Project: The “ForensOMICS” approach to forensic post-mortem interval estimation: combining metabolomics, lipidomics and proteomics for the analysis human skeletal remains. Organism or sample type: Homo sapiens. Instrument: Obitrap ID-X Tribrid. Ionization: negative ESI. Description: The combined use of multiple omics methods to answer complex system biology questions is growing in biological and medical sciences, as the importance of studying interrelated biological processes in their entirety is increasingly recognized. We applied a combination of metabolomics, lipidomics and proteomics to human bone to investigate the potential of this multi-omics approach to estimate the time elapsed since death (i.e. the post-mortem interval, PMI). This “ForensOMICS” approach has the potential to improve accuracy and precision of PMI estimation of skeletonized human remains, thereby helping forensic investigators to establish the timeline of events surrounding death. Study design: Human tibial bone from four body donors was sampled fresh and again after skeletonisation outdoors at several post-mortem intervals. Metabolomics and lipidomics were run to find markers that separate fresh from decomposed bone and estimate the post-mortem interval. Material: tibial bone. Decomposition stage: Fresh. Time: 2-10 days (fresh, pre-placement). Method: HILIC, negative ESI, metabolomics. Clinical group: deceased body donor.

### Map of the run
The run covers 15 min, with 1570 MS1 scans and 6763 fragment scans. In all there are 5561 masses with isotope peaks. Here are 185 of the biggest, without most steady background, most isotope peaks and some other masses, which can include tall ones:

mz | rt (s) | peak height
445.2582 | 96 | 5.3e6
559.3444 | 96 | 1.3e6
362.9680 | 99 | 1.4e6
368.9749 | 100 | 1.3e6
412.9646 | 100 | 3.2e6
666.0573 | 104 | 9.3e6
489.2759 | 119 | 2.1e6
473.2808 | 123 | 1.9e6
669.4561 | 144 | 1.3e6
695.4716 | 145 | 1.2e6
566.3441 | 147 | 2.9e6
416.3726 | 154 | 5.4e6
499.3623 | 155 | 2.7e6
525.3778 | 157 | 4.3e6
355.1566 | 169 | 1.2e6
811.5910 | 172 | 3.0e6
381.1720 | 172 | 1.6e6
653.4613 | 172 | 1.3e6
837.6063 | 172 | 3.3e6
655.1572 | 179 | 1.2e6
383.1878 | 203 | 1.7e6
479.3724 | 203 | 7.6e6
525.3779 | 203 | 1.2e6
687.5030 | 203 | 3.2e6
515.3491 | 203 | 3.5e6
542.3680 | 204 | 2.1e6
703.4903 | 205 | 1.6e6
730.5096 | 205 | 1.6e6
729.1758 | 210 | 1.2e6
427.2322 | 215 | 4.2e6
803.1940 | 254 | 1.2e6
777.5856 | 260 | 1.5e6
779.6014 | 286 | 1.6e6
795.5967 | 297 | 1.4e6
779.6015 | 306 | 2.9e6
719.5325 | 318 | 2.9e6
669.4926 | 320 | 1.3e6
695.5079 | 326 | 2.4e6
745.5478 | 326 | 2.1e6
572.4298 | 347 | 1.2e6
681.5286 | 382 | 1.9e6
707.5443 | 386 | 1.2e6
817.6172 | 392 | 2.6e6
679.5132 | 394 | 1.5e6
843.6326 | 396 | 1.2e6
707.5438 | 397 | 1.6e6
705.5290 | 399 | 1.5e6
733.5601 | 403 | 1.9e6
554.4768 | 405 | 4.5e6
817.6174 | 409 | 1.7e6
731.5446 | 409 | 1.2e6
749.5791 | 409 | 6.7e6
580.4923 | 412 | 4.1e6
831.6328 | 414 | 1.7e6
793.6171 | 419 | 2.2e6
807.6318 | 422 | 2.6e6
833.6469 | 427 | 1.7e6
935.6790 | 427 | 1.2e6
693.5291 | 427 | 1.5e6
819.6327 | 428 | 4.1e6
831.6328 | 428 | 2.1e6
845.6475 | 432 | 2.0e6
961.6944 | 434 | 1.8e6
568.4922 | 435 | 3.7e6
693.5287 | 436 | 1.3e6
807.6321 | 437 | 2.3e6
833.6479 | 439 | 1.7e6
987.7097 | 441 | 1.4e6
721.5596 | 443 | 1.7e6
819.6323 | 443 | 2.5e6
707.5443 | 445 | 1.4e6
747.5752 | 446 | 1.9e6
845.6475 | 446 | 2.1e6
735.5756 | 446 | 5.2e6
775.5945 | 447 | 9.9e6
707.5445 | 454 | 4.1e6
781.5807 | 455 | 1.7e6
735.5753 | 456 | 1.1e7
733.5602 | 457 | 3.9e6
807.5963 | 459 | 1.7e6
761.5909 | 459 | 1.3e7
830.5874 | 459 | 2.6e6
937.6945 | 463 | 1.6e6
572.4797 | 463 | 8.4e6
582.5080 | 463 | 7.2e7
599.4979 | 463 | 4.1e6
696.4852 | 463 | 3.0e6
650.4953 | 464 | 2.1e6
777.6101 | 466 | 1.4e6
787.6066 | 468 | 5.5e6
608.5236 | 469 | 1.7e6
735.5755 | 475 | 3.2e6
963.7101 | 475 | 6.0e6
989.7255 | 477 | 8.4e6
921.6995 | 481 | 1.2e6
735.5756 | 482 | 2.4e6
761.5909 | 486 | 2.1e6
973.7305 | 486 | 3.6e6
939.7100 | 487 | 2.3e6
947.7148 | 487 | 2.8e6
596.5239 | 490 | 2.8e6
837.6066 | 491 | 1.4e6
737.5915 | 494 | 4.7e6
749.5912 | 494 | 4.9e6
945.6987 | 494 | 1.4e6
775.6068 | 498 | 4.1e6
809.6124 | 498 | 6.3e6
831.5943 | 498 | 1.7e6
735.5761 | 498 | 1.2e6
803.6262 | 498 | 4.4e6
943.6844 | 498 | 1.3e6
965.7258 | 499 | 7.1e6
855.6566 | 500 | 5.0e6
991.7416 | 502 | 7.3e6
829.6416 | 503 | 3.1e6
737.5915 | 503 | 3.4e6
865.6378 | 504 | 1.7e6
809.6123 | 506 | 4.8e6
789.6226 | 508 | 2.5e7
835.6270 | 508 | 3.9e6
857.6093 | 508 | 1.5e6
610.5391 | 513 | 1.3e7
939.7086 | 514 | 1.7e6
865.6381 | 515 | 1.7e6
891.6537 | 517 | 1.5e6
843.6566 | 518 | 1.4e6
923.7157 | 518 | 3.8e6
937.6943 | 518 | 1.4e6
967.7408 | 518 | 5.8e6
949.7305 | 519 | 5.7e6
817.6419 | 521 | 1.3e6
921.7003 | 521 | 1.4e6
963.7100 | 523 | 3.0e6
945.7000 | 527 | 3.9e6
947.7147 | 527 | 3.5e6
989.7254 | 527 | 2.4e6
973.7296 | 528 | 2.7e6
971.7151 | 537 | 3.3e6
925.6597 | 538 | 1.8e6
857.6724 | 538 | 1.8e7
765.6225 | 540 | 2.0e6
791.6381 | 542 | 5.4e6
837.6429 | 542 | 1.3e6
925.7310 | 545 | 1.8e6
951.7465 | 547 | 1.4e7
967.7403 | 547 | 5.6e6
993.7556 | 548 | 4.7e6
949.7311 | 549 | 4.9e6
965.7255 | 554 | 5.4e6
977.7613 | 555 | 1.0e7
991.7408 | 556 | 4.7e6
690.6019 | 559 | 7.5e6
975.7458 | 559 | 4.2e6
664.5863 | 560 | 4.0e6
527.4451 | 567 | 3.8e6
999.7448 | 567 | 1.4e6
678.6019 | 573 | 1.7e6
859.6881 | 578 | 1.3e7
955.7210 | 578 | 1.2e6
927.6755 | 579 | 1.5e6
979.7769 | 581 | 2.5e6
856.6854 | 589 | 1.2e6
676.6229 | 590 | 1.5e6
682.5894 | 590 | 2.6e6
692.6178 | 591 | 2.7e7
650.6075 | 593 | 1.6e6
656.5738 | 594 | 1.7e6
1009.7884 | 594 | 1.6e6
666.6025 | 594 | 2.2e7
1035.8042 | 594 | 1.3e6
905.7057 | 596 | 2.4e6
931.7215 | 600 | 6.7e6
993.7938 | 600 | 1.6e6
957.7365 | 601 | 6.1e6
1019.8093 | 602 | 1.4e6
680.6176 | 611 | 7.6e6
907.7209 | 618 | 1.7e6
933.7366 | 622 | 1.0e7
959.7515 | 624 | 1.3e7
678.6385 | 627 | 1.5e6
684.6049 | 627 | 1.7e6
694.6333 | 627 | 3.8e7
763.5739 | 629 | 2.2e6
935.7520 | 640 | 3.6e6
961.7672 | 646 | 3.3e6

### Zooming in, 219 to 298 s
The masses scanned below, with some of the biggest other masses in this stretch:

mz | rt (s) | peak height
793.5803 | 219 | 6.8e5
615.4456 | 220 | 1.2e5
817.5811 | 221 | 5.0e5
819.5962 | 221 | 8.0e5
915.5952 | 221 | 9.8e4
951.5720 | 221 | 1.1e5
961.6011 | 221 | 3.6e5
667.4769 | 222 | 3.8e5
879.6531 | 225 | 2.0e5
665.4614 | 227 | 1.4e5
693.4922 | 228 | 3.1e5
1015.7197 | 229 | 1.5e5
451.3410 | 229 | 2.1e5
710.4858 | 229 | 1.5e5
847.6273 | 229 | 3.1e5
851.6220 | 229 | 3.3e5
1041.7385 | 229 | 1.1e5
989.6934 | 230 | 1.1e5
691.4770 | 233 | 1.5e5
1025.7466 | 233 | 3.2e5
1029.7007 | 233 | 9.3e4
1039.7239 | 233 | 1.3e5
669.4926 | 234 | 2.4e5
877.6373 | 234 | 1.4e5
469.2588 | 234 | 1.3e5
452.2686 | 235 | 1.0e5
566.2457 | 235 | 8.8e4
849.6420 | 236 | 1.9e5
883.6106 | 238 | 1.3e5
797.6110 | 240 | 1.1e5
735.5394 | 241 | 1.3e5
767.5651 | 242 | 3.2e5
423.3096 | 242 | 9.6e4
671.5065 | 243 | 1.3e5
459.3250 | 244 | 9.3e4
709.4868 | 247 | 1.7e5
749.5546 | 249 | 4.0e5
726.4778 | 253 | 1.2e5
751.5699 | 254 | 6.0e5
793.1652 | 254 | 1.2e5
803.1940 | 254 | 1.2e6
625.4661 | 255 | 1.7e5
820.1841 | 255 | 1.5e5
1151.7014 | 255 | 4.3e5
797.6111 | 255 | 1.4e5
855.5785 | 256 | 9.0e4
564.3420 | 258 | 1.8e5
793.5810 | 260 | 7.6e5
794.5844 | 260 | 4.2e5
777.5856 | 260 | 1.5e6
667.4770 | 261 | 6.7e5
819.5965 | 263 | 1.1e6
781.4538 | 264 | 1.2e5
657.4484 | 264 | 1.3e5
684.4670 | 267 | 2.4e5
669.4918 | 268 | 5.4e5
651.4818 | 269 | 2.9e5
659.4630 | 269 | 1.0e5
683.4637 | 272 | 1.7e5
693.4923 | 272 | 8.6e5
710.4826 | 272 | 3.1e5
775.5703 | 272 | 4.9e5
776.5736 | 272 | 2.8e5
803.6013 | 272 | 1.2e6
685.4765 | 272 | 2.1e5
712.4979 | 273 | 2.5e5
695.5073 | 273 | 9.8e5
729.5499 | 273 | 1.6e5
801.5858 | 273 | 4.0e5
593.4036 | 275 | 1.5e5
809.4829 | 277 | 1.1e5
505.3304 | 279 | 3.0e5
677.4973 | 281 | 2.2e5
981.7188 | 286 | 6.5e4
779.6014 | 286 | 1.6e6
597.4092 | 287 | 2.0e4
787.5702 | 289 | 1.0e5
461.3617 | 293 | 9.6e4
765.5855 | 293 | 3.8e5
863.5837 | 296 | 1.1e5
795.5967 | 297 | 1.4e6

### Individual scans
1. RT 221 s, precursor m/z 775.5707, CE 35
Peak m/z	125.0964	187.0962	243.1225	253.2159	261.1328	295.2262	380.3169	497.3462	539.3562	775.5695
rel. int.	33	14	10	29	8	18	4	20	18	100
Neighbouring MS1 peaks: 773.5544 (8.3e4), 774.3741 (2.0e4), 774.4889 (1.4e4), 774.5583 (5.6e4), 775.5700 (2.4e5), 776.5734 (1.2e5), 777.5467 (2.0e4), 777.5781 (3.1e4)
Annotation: Tentative composition C46H79O9-.
Assigned peaks: m/z 125.0964 C8H13O-; m/z 187.0962 C9H15O4-; m/z 243.1225 C12H19O5-; m/z 253.2159 C16H29O2-; m/z 261.1328 C12H21O6-; m/z 295.2262 C18H31O3-; m/z 497.3462 C28H49O7-; m/z 539.3562 C30H51O8-; m/z 775.5695 C46H79O9- (precursor)

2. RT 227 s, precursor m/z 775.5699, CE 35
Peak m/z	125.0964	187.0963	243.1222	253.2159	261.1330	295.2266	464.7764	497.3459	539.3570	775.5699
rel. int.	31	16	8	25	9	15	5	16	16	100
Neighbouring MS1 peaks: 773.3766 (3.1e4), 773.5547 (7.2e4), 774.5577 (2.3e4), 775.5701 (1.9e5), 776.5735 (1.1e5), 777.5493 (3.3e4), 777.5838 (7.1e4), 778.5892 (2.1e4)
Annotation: Tentative composition C46H79O9-.
Assigned peaks: m/z 125.0964 C8H13O-; m/z 187.0963 C9H15O4-; m/z 243.1222 C12H19O5-; m/z 253.2159 C16H29O2-; m/z 261.1330 C12H21O6-; m/z 295.2266 C18H31O3-; m/z 497.3459 C28H49O7-; m/z 539.3570 C30H51O8-; m/z 775.5699 C46H79O9- (precursor)

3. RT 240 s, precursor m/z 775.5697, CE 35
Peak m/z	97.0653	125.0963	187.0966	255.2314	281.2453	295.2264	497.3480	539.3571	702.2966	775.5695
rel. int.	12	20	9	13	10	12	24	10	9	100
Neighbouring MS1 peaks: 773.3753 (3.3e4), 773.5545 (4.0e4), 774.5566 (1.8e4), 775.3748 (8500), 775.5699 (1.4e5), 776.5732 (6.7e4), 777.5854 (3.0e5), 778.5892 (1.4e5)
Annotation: Tentative composition C46H79O9-.
Assigned peaks: m/z 97.0653 C6H9O-; m/z 125.0963 C8H13O-; m/z 187.0966 C9H15O4-; m/z 255.2314 C16H31O2-; m/z 281.2453 C18H33O2-; m/z 295.2264 C18H31O3-; m/z 497.3480 C28H49O7-; m/z 539.3571 C30H51O8-; m/z 775.5695 C46H79O9- (precursor)

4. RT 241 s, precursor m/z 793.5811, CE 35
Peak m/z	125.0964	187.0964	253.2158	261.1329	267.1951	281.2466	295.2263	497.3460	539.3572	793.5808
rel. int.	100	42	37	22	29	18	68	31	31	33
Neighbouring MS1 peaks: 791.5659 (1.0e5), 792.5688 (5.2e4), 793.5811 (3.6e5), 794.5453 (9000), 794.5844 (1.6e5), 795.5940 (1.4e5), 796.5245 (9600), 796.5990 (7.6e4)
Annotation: Tentative composition C46H81O10-.
Assigned peaks: m/z 125.0964 C8H13O-; m/z 187.0964 C9H15O4-; m/z 253.2158 C16H29O2-; m/z 261.1329 C12H21O6-; m/z 267.1951 C16H27O3-; m/z 281.2466 C18H33O2-; m/z 295.2263 C18H31O3-; m/z 497.3460 C28H49O7-; m/z 539.3572 C30H51O8-; m/z 793.5808 C46H81O10- (precursor)

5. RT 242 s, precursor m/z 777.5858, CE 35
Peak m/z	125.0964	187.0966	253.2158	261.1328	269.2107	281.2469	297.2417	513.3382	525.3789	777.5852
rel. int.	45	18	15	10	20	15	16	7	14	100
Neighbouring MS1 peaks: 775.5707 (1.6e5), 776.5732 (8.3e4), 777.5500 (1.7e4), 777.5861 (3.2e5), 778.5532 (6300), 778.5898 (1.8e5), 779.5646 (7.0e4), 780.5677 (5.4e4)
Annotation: Tentative composition C46H81O9-.
Assigned peaks: m/z 125.0964 C8H13O-; m/z 187.0966 C9H15O4-; m/z 253.2158 C16H29O2-; m/z 261.1328 C12H21O6-; m/z 269.2107 C16H29O3-; m/z 281.2469 C18H33O2-; m/z 297.2417 C18H33O3-; m/z 513.3382 C28H49O8-; m/z 525.3789 C30H53O7-; m/z 777.5852 C46H81O9- (precursor)

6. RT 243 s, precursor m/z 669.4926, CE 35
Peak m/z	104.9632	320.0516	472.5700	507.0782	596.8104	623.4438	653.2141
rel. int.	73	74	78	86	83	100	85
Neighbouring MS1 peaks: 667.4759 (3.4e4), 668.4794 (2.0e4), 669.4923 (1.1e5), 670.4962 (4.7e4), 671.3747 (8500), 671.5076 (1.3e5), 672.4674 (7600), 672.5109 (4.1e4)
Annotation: Tentative composition C38H69O9-. A better scan would help confirm this. Some main peaks are unassigned, so the spectrum may be mixed.

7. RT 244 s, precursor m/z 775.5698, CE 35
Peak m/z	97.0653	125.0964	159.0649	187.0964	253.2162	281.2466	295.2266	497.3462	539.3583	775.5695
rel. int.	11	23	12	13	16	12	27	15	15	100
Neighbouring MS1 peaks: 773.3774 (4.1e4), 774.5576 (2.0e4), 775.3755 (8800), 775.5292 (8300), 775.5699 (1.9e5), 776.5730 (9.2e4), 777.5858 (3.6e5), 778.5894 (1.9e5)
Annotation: Tentative composition C46H79O9-.
Assigned peaks: m/z 97.0653 C6H9O-; m/z 125.0964 C8H13O-; m/z 159.0649 C7H11O4-; m/z 187.0964 C9H15O4-; m/z 253.2162 C16H29O2-; m/z 281.2466 C18H33O2-; m/z 295.2266 C18H31O3-; m/z 497.3462 C28H49O7-; m/z 539.3583 C30H51O8-; m/z 775.5695 C46H79O9- (precursor)

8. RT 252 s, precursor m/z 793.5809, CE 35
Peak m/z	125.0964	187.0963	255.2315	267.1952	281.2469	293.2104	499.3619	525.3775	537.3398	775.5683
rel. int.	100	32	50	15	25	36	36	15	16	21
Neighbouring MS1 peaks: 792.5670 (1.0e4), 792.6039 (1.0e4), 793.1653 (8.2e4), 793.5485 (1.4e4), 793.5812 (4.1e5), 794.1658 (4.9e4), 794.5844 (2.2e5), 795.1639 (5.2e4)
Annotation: Ion formula C46H81O10-; adduct and structure open. Likely class: Glycerolipids.
Assigned peaks: m/z 125.0964 C8H13O-; m/z 187.0963 C9H15O4-; m/z 255.2315 C16H31O2-; m/z 267.1952 C16H27O3-; m/z 281.2469 C18H33O2-; m/z 293.2104 C18H29O3-; m/z 499.3619 C28H51O7-; m/z 525.3775 C30H53O7-; m/z 537.3398 C30H49O8-; m/z 775.5683 C46H79O9-

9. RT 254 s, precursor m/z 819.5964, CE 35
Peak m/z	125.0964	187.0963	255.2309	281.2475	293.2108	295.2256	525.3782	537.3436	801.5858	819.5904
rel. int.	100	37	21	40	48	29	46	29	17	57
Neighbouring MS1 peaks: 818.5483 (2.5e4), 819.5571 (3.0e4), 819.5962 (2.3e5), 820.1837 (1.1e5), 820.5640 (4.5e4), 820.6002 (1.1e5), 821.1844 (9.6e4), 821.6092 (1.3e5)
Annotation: Ion formula C48H83O10-; adduct and structure open. Likely class: Glycerolipids.
Assigned peaks: m/z 125.0964 C8H13O-; m/z 187.0963 C9H15O4-; m/z 255.2309 C16H31O2-; m/z 281.2475 C18H33O2-; m/z 293.2108 C18H29O3-; m/z 295.2256 C18H31O3-; m/z 525.3782 C30H53O7-; m/z 537.3436 C30H49O8-; m/z 801.5858 C48H81O9-; m/z 819.5904 C48H83O10- (precursor)

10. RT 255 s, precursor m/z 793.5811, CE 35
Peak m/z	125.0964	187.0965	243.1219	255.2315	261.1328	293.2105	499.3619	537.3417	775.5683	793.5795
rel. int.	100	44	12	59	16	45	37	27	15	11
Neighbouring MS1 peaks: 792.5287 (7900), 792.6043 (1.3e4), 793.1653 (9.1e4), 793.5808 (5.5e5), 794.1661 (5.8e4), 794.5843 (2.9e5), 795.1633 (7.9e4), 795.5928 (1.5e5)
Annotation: Ion formula C46H81O10-; adduct and structure open. Likely class: Glycerolipids.
Assigned peaks: m/z 125.0964 C8H13O-; m/z 187.0965 C9H15O4-; m/z 243.1219 C12H19O5-; m/z 255.2315 C16H31O2-; m/z 261.1328 C12H21O6-; m/z 293.2105 C18H29O3-; m/z 499.3619 C28H51O7-; m/z 537.3417 C30H49O8-; m/z 775.5683 C46H79O9-; m/z 793.5795 C46H81O10- (precursor)

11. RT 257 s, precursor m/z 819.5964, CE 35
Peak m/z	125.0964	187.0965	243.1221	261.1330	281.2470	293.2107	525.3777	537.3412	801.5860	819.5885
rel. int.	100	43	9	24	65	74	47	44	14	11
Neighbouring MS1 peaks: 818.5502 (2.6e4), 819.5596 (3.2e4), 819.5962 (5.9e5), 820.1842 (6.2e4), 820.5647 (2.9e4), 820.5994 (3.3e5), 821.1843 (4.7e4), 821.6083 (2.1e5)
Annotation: Ion formula C48H83O10-; adduct and structure open. Likely class: Glycerolipids.
Assigned peaks: m/z 125.0964 C8H13O-; m/z 187.0965 C9H15O4-; m/z 243.1221 C12H19O5-; m/z 261.1330 C12H21O6-; m/z 281.2470 C18H33O2-; m/z 293.2107 C18H29O3-; m/z 525.3777 C30H53O7-; m/z 537.3412 C30H49O8-; m/z 801.5860 C48H81O9-; m/z 819.5885 C48H83O10- (precursor)

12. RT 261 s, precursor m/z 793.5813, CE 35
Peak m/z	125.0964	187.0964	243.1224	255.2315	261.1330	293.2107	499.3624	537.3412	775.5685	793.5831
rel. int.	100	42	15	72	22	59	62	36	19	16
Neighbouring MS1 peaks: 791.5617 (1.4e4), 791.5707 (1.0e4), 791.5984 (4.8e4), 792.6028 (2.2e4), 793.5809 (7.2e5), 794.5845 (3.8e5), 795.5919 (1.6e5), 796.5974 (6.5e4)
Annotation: Ion formula C46H81O10-; adduct and structure open.
Assigned peaks: m/z 125.0964 C8H13O-; m/z 187.0964 C9H15O4-; m/z 243.1224 C12H19O5-; m/z 255.2315 C16H31O2-; m/z 261.1330 C12H21O6-; m/z 293.2107 C18H29O3-; m/z 499.3624 C28H51O7-; m/z 537.3412 C30H49O8-; m/z 775.5685 C46H79O9-; m/z 793.5831 C46H81O10- (precursor)

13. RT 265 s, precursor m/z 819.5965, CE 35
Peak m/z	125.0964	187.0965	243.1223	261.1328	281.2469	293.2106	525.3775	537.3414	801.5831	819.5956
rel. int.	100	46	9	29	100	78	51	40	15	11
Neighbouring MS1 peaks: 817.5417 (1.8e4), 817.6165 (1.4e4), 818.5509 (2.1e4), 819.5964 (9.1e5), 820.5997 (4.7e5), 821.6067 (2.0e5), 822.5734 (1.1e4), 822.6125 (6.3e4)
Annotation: Ion formula C48H83O10-; adduct and structure open. Likely class: Glycerolipids.
Assigned peaks: m/z 125.0964 C8H13O-; m/z 187.0965 C9H15O4-; m/z 243.1223 C12H19O5-; m/z 261.1328 C12H21O6-; m/z 281.2469 C18H33O2-; m/z 293.2106 C18H29O3-; m/z 525.3775 C30H53O7-; m/z 537.3414 C30H49O8-; m/z 801.5831 C48H81O9-; m/z 819.5956 C48H83O10- (precursor)

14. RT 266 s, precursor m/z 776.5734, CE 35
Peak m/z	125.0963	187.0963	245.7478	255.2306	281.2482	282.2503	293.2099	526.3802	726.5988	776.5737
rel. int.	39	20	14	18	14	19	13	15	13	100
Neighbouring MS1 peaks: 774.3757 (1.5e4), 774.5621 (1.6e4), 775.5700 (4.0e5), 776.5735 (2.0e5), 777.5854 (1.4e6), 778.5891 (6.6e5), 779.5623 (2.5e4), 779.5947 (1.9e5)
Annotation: Tentative composition C46H79O9-.

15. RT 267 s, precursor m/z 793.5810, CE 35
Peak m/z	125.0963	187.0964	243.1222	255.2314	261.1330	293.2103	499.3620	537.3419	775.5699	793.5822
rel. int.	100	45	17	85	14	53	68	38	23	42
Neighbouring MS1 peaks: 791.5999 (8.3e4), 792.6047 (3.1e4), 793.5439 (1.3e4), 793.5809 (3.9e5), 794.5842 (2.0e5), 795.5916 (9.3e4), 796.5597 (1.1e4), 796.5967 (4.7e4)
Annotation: Ion formula C46H81O10-; adduct and structure open. Likely class: Glycerolipids.
Assigned peaks: m/z 125.0963 C8H13O-; m/z 187.0964 C9H15O4-; m/z 243.1222 C12H19O5-; m/z 255.2314 C16H31O2-; m/z 261.1330 C12H21O6-; m/z 293.2103 C18H29O3-; m/z 499.3620 C28H51O7-; m/z 537.3419 C30H49O8-; m/z 775.5699 C46H79O9-; m/z 793.5822 C46H81O10- (precursor)

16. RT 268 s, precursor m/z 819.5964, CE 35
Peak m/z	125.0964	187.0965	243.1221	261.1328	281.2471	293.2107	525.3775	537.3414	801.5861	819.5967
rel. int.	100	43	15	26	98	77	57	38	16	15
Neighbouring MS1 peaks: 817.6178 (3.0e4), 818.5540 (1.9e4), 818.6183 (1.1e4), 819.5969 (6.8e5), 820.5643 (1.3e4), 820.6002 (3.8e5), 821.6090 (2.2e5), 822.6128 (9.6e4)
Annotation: Ion formula C48H83O10-; adduct and structure open. Likely class: Glycerolipids.
Assigned peaks: m/z 125.0964 C8H13O-; m/z 187.0965 C9H15O4-; m/z 243.1221 C12H19O5-; m/z 261.1328 C12H21O6-; m/z 281.2471 C18H33O2-; m/z 293.2107 C18H29O3-; m/z 525.3775 C30H53O7-; m/z 537.3414 C30H49O8-; m/z 801.5861 C48H81O9-; m/z 819.5967 C48H83O10- (precursor)

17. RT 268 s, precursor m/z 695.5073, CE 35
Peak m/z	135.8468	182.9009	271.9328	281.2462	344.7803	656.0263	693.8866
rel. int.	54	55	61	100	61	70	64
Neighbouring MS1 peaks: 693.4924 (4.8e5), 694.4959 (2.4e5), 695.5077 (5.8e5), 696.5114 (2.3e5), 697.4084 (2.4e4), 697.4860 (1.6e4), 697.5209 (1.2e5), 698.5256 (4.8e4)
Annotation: Reads as inorganic or metal-containing ion.

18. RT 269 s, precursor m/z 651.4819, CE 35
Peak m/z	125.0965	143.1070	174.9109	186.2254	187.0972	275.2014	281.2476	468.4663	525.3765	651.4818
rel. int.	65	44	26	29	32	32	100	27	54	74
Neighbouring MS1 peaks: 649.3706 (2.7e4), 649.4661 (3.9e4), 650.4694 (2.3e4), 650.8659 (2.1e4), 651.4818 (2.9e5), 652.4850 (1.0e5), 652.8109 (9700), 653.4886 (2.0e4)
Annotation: Formula candidates: C38H67O8-, score 0.53. Top candidate: [M-H]- of C38H68O8. Assuming C38H67O8-: fragment formulas: 525.3765 C30H53O7-, 281.2476 C18H33O2-, 275.2014 C18H27O2-, 187.0972 C9H15O4-, 143.1070 C8H15O2-, 125.0965 C8H13O-.

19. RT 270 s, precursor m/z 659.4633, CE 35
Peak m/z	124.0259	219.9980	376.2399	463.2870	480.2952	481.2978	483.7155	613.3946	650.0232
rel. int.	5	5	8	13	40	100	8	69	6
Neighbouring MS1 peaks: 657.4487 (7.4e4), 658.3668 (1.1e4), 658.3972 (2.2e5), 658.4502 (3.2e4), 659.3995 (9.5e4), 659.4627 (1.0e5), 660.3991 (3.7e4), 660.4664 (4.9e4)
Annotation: Tentative composition C36H68O8P-. Another ion of the same compound would help confirm this.

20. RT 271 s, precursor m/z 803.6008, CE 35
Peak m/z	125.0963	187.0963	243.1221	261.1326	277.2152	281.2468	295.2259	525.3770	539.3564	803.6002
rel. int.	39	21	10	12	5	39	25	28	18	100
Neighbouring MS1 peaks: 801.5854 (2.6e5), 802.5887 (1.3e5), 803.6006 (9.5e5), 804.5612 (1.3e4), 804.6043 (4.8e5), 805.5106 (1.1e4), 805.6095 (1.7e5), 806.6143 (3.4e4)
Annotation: Tentative composition C48H83O9-.
Assigned peaks: m/z 125.0963 C8H13O-; m/z 187.0963 C9H15O4-; m/z 243.1221 C12H19O5-; m/z 261.1326 C12H21O6-; m/z 277.2152 C18H29O2-; m/z 281.2468 C18H33O2-; m/z 295.2259 C18H31O3-; m/z 525.3770 C30H53O7-; m/z 539.3564 C30H51O8-; m/z 803.6002 C48H83O9- (precursor)

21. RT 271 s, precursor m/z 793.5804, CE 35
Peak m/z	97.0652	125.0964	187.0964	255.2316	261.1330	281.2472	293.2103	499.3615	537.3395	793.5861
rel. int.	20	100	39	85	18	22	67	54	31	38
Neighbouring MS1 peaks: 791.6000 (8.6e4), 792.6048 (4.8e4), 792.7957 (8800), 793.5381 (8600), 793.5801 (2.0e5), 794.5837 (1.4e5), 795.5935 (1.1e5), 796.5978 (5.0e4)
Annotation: Ion formula C46H81O10-; adduct and structure open. Likely class: Glycerolipids.
Assigned peaks: m/z 97.0652 C6H9O-; m/z 125.0964 C8H13O-; m/z 187.0964 C9H15O4-; m/z 255.2316 C16H31O2-; m/z 261.1330 C12H21O6-; m/z 281.2472 C18H33O2-; m/z 293.2103 C18H29O3-; m/z 499.3615 C28H51O7-; m/z 537.3395 C30H49O8-; m/z 793.5861 C46H81O10- (precursor)

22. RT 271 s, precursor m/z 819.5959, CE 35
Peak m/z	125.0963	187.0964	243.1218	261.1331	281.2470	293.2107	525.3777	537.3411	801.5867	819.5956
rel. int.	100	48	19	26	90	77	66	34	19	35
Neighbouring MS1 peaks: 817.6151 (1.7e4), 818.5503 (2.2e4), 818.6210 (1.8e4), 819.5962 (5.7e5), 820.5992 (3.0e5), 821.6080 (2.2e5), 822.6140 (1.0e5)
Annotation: Ion formula C48H83O10-; adduct and structure open. Likely class: Glycerolipids.
Assigned peaks: m/z 125.0963 C8H13O-; m/z 187.0964 C9H15O4-; m/z 243.1218 C12H19O5-; m/z 261.1331 C12H21O6-; m/z 281.2470 C18H33O2-; m/z 293.2107 C18H29O3-; m/z 525.3777 C30H53O7-; m/z 537.3411 C30H49O8-; m/z 801.5867 C48H81O9-; m/z 819.5956 C48H83O10- (precursor)

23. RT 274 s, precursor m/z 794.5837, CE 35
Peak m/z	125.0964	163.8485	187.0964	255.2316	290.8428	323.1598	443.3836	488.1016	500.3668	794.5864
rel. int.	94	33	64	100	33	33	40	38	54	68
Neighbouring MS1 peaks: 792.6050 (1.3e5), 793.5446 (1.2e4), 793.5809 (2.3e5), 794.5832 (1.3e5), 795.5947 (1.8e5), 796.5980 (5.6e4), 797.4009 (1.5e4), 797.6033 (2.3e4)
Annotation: C46H81O10-; most likely C46H82O10 as [M-H]-. No structure assigned. The selected precursor is its M+1 isotope peak.

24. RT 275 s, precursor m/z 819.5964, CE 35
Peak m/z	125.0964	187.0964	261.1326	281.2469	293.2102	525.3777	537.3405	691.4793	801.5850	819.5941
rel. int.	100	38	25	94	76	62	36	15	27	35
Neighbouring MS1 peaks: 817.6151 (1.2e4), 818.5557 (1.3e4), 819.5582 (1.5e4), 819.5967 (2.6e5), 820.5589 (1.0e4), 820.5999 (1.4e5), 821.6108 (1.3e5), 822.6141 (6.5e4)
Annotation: Ion formula C48H83O10-; adduct and structure open. Likely class: Glycerolipids.
Assigned peaks: m/z 125.0964 C8H13O-; m/z 187.0964 C9H15O4-; m/z 261.1326 C12H21O6-; m/z 281.2469 C18H33O2-; m/z 293.2102 C18H29O3-; m/z 525.3777 C30H53O7-; m/z 537.3405 C30H49O8-; m/z 691.4793 C40H67O9-; m/z 801.5850 C48H81O9-; m/z 819.5941 C48H83O10- (precursor)

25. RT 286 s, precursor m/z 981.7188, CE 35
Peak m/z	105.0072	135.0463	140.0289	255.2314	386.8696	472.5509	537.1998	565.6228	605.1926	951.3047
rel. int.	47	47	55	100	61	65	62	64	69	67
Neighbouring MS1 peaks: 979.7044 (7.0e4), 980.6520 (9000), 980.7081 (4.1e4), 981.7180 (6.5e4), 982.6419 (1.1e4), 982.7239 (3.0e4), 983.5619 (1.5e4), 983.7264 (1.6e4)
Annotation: Tentative composition C63H97O8-.

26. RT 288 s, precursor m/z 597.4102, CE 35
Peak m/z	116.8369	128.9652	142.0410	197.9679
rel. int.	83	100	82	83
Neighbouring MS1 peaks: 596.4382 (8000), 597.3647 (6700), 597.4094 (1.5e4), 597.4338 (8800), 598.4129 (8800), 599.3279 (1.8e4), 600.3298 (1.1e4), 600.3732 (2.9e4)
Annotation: Tentative composition C35H58NaO6-. Another ion of the same compound would help confirm this. Some main peaks are unassigned, so the spectrum may be mixed. The spectrum may be mixed.

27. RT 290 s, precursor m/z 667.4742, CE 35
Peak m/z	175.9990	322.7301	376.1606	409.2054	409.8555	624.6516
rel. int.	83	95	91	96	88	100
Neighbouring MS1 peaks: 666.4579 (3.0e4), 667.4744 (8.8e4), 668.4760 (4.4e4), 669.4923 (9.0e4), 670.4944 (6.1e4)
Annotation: Tentative composition C38H67O9-. Another ion of the same compound would help confirm this. Some main peaks are unassigned, so the spectrum may be mixed.

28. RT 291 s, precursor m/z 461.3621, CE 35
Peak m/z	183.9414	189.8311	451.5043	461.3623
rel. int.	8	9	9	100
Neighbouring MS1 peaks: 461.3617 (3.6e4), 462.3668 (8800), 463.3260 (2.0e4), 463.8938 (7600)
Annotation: Tentative composition C29H49O4-. A better scan would help confirm this.

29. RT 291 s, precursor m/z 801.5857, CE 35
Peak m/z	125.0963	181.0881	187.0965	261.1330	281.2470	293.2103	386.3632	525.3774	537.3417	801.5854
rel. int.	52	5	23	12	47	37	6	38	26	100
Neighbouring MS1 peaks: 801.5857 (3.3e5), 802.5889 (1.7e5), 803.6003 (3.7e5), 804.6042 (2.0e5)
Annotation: Tentative composition C48H81O9-.
Assigned peaks: m/z 125.0963 C8H13O-; m/z 181.0881 C10H13O3-; m/z 187.0965 C9H15O4-; m/z 261.1330 C12H21O6-; m/z 281.2470 C18H33O2-; m/z 293.2103 C18H29O3-; m/z 525.3774 C30H53O7-; m/z 537.3417 C30H49O8-; m/z 801.5854 C48H81O9- (precursor)

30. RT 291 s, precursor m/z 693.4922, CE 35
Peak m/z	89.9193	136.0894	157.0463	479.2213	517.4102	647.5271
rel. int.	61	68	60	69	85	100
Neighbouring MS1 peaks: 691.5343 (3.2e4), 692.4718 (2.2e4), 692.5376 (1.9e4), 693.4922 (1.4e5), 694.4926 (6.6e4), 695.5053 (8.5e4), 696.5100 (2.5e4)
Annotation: Tentative composition C38H68F3O7-. Another ion of the same compound would help confirm this. Some main peaks are unassigned, so the spectrum may be mixed.

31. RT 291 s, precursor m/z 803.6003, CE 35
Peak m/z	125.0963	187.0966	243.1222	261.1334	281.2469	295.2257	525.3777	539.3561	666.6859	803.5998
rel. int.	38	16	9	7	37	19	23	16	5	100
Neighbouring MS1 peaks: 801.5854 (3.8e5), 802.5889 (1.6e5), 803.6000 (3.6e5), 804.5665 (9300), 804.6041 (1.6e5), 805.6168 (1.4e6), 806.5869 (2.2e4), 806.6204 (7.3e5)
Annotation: Tentative composition C48H83O9-.
Assigned peaks: m/z 125.0963 C8H13O-; m/z 187.0966 C9H15O4-; m/z 243.1222 C12H19O5-; m/z 261.1334 C12H21O6-; m/z 281.2469 C18H33O2-; m/z 295.2257 C18H31O3-; m/z 525.3777 C30H53O7-; m/z 539.3561 C30H51O8-; m/z 803.5998 C48H83O9- (precursor)

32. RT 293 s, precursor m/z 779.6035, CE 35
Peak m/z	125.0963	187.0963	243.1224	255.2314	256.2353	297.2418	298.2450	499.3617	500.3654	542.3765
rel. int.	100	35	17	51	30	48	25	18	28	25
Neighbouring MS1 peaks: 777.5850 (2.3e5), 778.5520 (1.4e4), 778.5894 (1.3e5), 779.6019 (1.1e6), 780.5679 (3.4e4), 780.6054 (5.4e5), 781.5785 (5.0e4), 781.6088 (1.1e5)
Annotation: C46H83O9-; most likely C46H84O9 as [M-H]-. No structure assigned.
Assigned peaks: m/z 125.0963 C8H13O-; m/z 187.0963 C9H15O4-; m/z 243.1224 C12H19O5-; m/z 255.2314 C16H31O2-; m/z 297.2418 C18H33O3-; m/z 499.3617 C28H51O7-

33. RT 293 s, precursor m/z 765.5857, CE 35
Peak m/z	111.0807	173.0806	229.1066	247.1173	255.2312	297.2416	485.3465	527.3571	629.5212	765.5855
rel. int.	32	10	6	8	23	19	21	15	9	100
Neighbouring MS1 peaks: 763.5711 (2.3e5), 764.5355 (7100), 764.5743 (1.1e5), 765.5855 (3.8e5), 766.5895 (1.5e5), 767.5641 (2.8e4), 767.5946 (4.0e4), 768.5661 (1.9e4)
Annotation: Tentative composition C45H81O9-.
Assigned peaks: m/z 111.0807 C7H11O-; m/z 173.0806 C8H13O4-; m/z 229.1066 C11H17O5-; m/z 247.1173 C11H19O6-; m/z 255.2312 C16H31O2-; m/z 297.2416 C18H33O3-; m/z 485.3465 C27H49O7-; m/z 527.3571 C29H51O8-; m/z 765.5855 C45H81O9- (precursor)

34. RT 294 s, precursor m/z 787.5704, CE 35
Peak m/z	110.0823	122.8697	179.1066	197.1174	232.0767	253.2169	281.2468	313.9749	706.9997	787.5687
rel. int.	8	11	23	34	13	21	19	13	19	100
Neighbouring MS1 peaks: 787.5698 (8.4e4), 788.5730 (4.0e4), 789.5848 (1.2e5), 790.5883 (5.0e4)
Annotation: C45H80NaO9-; most likely C45H82O9 as [M+Na-2H]-. No structure assigned. Another ion of the same compound would help confirm this.
Assigned peaks: m/z 179.1066 C11H15O2-; m/z 197.1174 C11H17O3-; m/z 253.2169 C16H29O2-; m/z 787.5687 C45H80NaO9- (precursor)

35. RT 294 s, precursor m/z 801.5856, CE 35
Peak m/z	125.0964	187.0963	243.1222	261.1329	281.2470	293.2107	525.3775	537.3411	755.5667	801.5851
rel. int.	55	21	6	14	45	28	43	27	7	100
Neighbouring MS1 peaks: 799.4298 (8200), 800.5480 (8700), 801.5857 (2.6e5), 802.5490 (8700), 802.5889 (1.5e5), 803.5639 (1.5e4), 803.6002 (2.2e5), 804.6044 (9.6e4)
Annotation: Tentative composition C48H81O9-.
Assigned peaks: m/z 125.0964 C8H13O-; m/z 187.0963 C9H15O4-; m/z 243.1222 C12H19O5-; m/z 261.1329 C12H21O6-; m/z 281.2470 C18H33O2-; m/z 293.2107 C18H29O3-; m/z 525.3775 C30H53O7-; m/z 537.3411 C30H49O8-; m/z 801.5851 C48H81O9- (precursor)

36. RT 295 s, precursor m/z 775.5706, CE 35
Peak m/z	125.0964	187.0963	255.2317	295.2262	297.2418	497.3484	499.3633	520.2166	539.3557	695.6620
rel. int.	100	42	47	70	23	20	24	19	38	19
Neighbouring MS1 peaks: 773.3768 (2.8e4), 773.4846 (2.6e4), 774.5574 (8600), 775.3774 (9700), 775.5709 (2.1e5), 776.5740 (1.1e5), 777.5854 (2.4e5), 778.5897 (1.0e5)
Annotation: C46H79O9-; most likely C46H80O9 as [M-H]-. No structure assigned. A better scan would help confirm this.
Assigned peaks: m/z 125.0964 C8H13O-; m/z 187.0963 C9H15O4-; m/z 255.2317 C16H31O2-; m/z 295.2262 C18H31O3-; m/z 297.2418 C18H33O3-; m/z 497.3484 C28H49O7-; m/z 499.3633 C28H51O7-; m/z 539.3557 C30H51O8-

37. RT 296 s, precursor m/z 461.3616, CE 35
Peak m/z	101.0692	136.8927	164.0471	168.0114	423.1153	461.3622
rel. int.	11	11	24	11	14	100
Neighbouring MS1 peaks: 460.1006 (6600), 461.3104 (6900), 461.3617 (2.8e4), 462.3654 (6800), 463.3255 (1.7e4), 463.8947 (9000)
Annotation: Tentative composition C29H49O4-. A better scan would help confirm this.

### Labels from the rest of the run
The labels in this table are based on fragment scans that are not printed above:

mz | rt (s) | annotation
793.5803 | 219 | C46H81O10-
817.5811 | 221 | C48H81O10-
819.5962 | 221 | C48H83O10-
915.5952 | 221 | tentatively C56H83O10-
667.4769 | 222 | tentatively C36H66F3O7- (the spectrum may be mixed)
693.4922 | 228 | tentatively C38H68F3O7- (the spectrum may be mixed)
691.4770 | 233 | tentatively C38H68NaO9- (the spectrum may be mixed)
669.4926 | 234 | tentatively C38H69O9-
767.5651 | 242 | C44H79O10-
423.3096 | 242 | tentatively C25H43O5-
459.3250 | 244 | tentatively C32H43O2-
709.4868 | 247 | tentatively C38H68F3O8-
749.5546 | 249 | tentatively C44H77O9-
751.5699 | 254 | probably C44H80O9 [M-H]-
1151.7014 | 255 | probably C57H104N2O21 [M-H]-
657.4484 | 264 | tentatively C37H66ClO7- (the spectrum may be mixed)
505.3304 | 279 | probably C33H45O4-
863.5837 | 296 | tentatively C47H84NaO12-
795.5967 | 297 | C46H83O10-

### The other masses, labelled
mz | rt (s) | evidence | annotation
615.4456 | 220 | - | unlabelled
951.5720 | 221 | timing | probably [M+Cl]- of the molecule that gives 915.5952 (tentatively C56H84O10)
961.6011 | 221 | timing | probably [M+HCOO]- of the molecule that gives 915.5952 (tentatively C56H84O10)
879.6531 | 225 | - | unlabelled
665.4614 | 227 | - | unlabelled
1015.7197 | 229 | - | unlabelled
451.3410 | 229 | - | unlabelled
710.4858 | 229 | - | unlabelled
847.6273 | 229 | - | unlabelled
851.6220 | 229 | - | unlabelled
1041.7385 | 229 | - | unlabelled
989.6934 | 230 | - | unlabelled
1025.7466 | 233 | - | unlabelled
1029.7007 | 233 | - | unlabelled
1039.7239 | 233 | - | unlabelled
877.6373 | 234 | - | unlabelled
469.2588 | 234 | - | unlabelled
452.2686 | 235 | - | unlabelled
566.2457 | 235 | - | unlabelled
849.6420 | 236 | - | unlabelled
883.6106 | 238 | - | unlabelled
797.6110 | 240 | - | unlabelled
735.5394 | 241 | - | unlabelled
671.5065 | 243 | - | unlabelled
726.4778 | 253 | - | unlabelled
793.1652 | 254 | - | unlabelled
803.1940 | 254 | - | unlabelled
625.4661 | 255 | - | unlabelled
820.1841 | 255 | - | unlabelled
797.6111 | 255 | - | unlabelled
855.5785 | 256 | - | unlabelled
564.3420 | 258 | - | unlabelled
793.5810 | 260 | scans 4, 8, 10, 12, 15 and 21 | tentatively C46H81O10-
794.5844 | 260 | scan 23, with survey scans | probably an isotope peak of 793.5810
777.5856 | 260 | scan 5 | tentatively C46H81O9-
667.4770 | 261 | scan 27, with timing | probably [M+HCOO]- of the molecule that gives 657.4484 (tentatively C37H66O7)
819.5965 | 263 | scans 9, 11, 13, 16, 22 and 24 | C48H83O10-
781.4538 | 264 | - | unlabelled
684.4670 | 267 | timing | probably [M+NO3]- of the molecule that gives 657.4484 (tentatively C37H66O7)
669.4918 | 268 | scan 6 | tentatively C38H69O9- (the spectrum may be mixed)
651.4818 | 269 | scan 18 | unlabelled
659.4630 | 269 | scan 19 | tentatively C36H68O8P-
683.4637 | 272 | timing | probably [M+Cl]- of the molecule that gives 693.4923 (tentatively C37H67F3O5)
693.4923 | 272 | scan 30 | tentatively C38H68F3O7- (the spectrum may be mixed), which with 683.4637 and 710.4826 fits [M+HCOO]- of C37H67F3O5
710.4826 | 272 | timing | probably [M+NO3]- of the molecule that gives 693.4923 (tentatively C37H67F3O5)
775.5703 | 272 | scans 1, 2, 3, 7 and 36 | probably C46H80O9 [M-H]-
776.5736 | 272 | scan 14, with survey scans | probably an isotope peak of 775.5703
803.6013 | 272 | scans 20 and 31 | tentatively C48H83O9-
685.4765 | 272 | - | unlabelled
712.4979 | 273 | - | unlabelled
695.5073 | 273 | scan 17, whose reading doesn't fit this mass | unlabelled
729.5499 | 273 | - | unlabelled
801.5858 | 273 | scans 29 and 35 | tentatively C48H81O9-
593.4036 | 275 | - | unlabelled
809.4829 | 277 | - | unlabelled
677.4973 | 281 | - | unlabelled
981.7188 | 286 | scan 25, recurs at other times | tentatively C63H97O8- (perhaps background, or a peak's tail)
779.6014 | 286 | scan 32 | probably C46H84O9 [M-H]-
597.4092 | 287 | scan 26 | tentatively C35H58NaO6- (the spectrum may be mixed)
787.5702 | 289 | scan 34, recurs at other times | probably C45H82O9 [M+Na-2H]- (perhaps background, or a peak's tail)
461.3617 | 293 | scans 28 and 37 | tentatively C29H49O4-
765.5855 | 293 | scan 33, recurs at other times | tentatively C45H81O9- (perhaps background, or a peak's tail)

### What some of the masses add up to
- At 221 s, 3 masses probably come from one molecule, C56H84O10: 915.5952 [M-H]-, 961.6011 [M+HCOO]- and 951.5720 [M+Cl]-.
- At 264 s, 3 masses probably come from one molecule, C37H66O7: 657.4484 [M+Cl]-, 667.4770 [M+HCOO]- and 684.4670 [M+NO3]-.
- At 272 s, 3 masses probably come from one molecule, C37H67F3O5: 693.4923 [M+HCOO]-, 683.4637 [M+Cl]- and 710.4826 [M+NO3]-.